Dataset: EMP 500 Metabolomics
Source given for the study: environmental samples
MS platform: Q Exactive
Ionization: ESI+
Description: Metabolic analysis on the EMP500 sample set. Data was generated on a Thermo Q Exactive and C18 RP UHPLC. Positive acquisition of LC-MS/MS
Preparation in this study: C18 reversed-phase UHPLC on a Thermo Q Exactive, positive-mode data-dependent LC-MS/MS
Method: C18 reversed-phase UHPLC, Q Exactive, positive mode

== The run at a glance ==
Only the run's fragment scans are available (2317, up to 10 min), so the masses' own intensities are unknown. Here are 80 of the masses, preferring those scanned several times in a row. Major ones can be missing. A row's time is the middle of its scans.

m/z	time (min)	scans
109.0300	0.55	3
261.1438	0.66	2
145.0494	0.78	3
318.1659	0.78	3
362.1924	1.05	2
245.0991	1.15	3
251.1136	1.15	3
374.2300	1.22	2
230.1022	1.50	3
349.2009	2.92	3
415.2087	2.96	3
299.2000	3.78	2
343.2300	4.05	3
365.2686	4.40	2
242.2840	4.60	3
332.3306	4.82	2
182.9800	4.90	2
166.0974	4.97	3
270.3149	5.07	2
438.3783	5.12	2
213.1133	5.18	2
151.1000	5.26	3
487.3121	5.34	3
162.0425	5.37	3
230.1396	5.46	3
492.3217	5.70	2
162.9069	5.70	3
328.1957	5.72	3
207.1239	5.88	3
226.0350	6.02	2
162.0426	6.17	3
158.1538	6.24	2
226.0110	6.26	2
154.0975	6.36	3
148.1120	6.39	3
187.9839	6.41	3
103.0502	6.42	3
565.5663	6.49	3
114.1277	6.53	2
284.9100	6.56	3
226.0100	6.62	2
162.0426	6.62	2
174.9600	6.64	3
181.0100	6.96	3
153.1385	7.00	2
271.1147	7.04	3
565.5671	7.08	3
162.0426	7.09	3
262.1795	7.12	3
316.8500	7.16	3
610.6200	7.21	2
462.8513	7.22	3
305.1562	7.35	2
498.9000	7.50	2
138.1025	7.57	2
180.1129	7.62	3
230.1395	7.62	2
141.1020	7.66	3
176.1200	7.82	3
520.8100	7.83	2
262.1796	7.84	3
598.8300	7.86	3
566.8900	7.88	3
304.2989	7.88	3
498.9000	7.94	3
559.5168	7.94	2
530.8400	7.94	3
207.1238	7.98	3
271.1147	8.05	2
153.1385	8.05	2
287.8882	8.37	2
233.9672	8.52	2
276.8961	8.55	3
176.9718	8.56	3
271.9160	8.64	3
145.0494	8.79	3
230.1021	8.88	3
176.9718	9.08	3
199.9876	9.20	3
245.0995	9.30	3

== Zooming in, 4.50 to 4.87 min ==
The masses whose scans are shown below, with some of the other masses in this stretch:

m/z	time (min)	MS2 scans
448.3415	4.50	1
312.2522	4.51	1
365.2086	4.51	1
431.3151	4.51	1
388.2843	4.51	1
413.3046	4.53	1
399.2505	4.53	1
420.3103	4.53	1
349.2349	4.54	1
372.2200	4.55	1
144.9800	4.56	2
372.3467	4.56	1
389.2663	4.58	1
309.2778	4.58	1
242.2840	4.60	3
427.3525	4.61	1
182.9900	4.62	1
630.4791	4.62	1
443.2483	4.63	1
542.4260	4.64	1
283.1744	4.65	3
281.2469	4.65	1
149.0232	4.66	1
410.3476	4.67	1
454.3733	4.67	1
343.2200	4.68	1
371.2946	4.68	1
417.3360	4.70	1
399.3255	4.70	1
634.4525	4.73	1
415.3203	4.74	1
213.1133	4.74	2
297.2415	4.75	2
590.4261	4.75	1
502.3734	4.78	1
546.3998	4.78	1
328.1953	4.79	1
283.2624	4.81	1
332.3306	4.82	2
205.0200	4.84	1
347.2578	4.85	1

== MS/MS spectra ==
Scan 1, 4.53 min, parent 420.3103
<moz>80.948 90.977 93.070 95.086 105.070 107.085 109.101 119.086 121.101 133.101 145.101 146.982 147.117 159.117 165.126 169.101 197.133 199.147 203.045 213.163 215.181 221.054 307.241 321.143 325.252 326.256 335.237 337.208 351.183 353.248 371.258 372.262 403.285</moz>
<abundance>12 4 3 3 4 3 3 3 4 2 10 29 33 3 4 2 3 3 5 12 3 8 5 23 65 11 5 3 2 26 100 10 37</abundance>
C25H42NO4+; most likely C25H38O4 as [M+NH4]+. No structure assigned. (p = 0.97). Likely class: Steroids and steroid derivatives.
Chance of each structure for C25H38O4 [M+NH4]+:
  0.32 COC(=O)CCC(C)C1CCC2C3CCC4CC(=O)CCC4(C)C3CC(=O)C12C
  0.05 COC(=O)CCC(C)C1CCC2C3CCC4CC5CCC4(C)C3(O5)C(=O)CC12C
  0.04 COC(=O)CCC(C)C1CCC2C3C(=O)CC4CCCCC4(C)C3CC(=O)C12C
  0.03 COC(=O)CCC(C)C1CCC2C3C(=O)CC4CCCCC4(C)C3C(=O)CC12C
  0.03 5beta-Cholanic acid 3,7-dione methyl ester, COC(=O)CCC(C)C1CCC2C3C(=O)CC4CC(=O)CCC4(C)C3CCC12C
  0.53 none of these

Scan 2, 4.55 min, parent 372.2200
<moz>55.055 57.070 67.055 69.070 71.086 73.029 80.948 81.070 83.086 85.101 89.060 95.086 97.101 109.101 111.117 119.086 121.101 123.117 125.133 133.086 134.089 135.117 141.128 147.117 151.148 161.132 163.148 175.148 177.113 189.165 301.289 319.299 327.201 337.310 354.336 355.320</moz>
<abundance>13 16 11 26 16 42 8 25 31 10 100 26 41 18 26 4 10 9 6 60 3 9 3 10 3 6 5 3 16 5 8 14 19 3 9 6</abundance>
Fragments with one fitting formula: 133.086 C6H13O3+, 97.101 C7H13+, 89.060 C4H9O2+, 83.086 C6H11+, 73.029 C3H5O2+. Possible markers: 133.086 (polyethylene glycol unit), 89.060 (polyethylene glycol unit). Candidate ion formulas, none certain: C19H34NO4S+ 0.88. The first would be C19H33NO4S as [M+H]+. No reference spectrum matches.

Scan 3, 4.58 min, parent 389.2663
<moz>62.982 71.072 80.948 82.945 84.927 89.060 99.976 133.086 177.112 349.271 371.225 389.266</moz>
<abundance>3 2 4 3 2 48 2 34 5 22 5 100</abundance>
Fragments with one fitting formula: 133.086 C6H13O3+, 89.060 C4H9O2+. Possible markers: 133.086 (polyethylene glycol unit), 89.060 (polyethylene glycol unit). Formula: undetermined. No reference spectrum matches.

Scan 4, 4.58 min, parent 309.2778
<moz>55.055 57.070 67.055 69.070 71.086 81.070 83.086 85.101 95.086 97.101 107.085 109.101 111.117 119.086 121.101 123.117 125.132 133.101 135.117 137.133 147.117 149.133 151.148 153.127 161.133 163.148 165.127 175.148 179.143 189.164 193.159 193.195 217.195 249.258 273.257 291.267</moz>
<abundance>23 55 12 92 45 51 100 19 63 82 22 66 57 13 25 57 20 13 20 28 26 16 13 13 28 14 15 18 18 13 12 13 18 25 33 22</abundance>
Assigned product ions: 123.117 C9H15+, 109.101 C8H13+, 97.101 C7H13+, 95.086 C7H11+, 83.086 C6H11+, 69.070 C5H9+. Composition C20H37O2+; not identified further. (p = 1.00) Likely class: Fatty Acyls.

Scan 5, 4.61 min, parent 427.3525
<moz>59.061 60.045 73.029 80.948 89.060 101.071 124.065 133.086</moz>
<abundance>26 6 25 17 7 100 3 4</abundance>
Tentative composition C24H47N2O4+. This ion alone may not settle the call. (p = 0.55)

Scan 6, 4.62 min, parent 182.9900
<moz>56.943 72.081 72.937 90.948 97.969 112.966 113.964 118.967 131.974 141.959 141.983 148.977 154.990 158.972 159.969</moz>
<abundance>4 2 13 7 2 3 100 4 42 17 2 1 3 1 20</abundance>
Likely inorganic or metal-containing ion. (p = 0.80)

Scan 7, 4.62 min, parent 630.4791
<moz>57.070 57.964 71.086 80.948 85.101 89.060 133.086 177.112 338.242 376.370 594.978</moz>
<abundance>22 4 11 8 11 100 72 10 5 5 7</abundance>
Tentatively CCCCCCCCCCCOCCOCCOCCOCCOCCOCCOCCOCCOCCOCCO or a related isomer (C31H64O11, [M+NH4]+). (p = 0.58) Likely class: Organooxygen compounds.

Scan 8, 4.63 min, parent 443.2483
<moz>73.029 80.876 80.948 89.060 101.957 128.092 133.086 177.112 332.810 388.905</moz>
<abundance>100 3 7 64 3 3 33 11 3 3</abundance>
C19H39O11+; most likely C19H38O11 as [M+H]+. No structure assigned. (p = 0.76).
Chance of each structure for C19H38O11 [M+H]+:
  0.17 O=COCCOCCOCCOCCOCCOCCOCCOCCOCCO (in silico)
  0.05 O=C(O)CCOCCOCCOCCOCCOCCOCCOCCOCCO
  0.78 none of these

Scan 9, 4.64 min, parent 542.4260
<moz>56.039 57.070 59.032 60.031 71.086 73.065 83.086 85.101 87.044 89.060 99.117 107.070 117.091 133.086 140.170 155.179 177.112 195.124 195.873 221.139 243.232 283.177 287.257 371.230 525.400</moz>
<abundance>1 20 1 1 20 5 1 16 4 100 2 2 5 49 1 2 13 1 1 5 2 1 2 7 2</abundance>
Fragments: 177.112 C8H17O4+, 133.086 C6H13O3+, 89.060 C4H9O2+, 85.101 C6H13+, 71.086 C5H11+, 57.070 C4H9+. Tentatively CCCCCCCCCCCOCCOCCOCCOCCOCCOCCOCCOCCO or a related isomer (C27H56O9, [M+NH4]+). (p = 0.61) Likely class: Organooxygen compounds.

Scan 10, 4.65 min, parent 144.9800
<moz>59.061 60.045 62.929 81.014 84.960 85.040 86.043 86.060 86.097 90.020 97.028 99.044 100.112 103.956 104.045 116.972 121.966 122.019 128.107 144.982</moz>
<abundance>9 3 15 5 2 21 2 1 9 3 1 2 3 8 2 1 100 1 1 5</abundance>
Formula: undetermined. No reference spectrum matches.

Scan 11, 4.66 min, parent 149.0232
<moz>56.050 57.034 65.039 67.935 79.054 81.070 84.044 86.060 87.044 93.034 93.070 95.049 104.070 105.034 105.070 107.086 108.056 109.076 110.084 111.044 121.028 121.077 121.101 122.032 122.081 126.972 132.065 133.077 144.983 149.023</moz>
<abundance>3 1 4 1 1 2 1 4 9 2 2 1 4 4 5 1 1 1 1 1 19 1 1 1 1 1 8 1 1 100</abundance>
Losses from the precursor: CO to 121.028, CO2 to 105.034. Tentative composition C8H5O3+.

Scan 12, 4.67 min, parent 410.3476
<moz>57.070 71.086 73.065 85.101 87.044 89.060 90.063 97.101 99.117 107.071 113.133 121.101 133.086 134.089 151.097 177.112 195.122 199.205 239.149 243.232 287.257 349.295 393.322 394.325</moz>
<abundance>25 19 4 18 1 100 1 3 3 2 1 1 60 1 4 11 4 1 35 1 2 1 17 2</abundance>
Losses from the precursor: NH3 to 393.322. Tentatively 2-[2-[2-[2-(2-undecoxyethoxy)ethoxy]ethoxy]ethoxy]ethanol, CCCCCCCCCCCOCCOCCOCCOCCOCCO or a related isomer (C21H44O6, [M+NH4]+). (p = 0.58) Likely class: Organooxygen compounds.

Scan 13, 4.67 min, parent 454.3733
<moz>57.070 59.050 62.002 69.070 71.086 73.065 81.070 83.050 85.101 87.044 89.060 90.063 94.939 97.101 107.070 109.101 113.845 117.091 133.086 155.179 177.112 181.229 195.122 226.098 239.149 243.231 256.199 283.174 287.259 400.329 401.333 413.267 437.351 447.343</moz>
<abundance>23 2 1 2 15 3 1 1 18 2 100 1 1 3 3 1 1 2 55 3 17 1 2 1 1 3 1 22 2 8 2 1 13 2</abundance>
Tentatively CCCCCCCCCCCOCCOCCOCCOCCOCCOCCO or a related isomer (C23H48O7, [M+NH4]+). (p = 0.67) Likely class: Organooxygen compounds.

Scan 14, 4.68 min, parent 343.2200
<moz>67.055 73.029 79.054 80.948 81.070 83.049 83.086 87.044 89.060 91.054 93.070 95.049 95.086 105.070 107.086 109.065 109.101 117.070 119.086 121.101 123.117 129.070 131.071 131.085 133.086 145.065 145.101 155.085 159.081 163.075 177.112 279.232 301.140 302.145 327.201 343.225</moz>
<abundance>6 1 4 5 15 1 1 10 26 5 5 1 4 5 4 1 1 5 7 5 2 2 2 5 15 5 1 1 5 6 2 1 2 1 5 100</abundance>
Fragments with one fitting formula: 133.086 C6H13O3+, 119.086 C9H11+, 89.060 C4H9O2+, 87.044 C4H7O2+, 81.070 C6H9+. Possible markers: 133.086 (polyethylene glycol unit), 89.060 (polyethylene glycol unit). Formula: undetermined. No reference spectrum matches.

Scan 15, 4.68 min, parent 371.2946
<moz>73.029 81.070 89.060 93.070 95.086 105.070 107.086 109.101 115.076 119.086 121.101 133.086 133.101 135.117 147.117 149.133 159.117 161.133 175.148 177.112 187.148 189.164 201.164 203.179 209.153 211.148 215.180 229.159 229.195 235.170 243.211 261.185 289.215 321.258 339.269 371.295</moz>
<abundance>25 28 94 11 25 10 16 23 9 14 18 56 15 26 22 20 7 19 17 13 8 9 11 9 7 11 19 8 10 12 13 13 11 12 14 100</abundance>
Assigned product ions: 135.117 C10H15+, 95.086 C7H11+, 81.070 C6H9+, 73.029 C3H5O2+. Composition C25H39O2+; not identified further. (p = 1.00) Likely class: Steroids and steroid derivatives.

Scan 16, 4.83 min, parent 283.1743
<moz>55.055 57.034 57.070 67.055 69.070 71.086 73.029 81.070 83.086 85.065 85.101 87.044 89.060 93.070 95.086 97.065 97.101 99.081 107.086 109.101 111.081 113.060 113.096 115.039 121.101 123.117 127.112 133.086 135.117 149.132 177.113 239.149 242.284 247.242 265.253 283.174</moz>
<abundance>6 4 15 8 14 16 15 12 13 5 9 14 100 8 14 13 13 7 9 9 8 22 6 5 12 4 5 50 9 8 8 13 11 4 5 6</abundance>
Peaks explained: 133.086 C6H13O3+, 113.060 C6H9O2+, 89.060 C4H9O2+, 73.029 C3H5O2+, 71.086 C5H11+, 57.070 C4H9+. [M+H]+ of C12H26O7; best candidate, uncertain: Hexaethylene glycol, OCCOCCOCCOCCOCCOCCO. (p = 0.56). Likely class: Organooxygen compounds.
Chance of each structure for C12H26O7 [M+H]+:
  0.56 Hexaethylene glycol, OCCOCCOCCOCCOCCOCCO
  0.44 none of these

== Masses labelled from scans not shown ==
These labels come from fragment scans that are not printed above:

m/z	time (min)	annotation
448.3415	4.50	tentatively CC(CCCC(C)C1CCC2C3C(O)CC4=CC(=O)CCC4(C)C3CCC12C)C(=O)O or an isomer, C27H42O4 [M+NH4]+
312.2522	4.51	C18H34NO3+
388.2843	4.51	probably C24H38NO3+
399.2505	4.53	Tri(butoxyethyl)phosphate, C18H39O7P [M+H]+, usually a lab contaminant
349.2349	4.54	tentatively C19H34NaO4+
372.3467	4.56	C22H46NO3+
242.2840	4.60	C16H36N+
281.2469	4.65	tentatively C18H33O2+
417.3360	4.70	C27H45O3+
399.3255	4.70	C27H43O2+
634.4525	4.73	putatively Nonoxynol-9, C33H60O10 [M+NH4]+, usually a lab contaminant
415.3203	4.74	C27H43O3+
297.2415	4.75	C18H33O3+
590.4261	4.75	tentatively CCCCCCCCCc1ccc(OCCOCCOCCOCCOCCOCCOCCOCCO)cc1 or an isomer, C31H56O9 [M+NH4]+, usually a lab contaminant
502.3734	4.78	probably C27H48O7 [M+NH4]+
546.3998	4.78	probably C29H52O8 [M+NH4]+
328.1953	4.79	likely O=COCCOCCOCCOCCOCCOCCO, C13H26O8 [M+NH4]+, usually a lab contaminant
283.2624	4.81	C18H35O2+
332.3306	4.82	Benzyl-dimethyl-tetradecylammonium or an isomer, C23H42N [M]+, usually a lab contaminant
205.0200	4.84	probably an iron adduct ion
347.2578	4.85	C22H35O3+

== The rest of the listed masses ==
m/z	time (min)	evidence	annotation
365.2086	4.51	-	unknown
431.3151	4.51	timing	probably [M+H]+ of the molecule that gives 448.3415 (C27H42O4)
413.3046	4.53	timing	probably [M+H-H2O]+ of the molecule that gives 448.3415 (C27H42O4)
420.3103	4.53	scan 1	probably C25H38O4 [M+NH4]+
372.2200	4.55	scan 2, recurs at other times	unknown (perhaps background, or a peak's tail)
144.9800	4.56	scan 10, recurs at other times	unknown (perhaps background, or a peak's tail)
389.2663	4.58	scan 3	unknown
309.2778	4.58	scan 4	C20H37O2+
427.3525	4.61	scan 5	tentatively C24H47N2O4+
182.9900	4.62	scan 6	probably an inorganic or metal-containing ion
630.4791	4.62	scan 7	tentatively CCCCCCCCCCCOCCOCCOCCOCCOCCOCCOCCOCCOCCOCCO or an isomer, C31H64O11 [M+NH4]+, usually a lab contaminant
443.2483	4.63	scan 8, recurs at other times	probably C19H38O11 [M+H]+ (perhaps background, or a peak's tail)
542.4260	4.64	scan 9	tentatively CCCCCCCCCCCOCCOCCOCCOCCOCCOCCOCCOCCO or an isomer, C27H56O9 [M+NH4]+, usually a lab contaminant
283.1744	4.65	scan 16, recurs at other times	tentatively Hexaethylene glycol, C12H26O7 [M+H]+, usually a lab contaminant (perhaps background, or a peak's tail)
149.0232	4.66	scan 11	tentatively C8H5O3+
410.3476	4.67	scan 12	tentatively 2-[2-[2-[2-(2-undecoxyethoxy)ethoxy]ethoxy]ethoxy]ethanol or an isomer, C21H44O6 [M+NH4]+, usually a lab contaminant
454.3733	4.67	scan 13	tentatively CCCCCCCCCCCOCCOCCOCCOCCOCCOCCO or an isomer, C23H48O7 [M+NH4]+, usually a lab contaminant
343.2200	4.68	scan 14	unknown
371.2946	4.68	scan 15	C25H39O2+
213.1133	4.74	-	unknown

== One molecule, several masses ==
- At 4.50 min, 3 masses probably come from one molecule, tentatively CC(CCCC(C)C1CCC2C3C(O)CC4=CC(=O)CCC4(C)C3CCC12C)C(=O)O or an isomer (C27H42O4): 448.3415 [M+NH4]+, 431.3151 [M+H]+ and 413.3046 [M+H-H2O]+.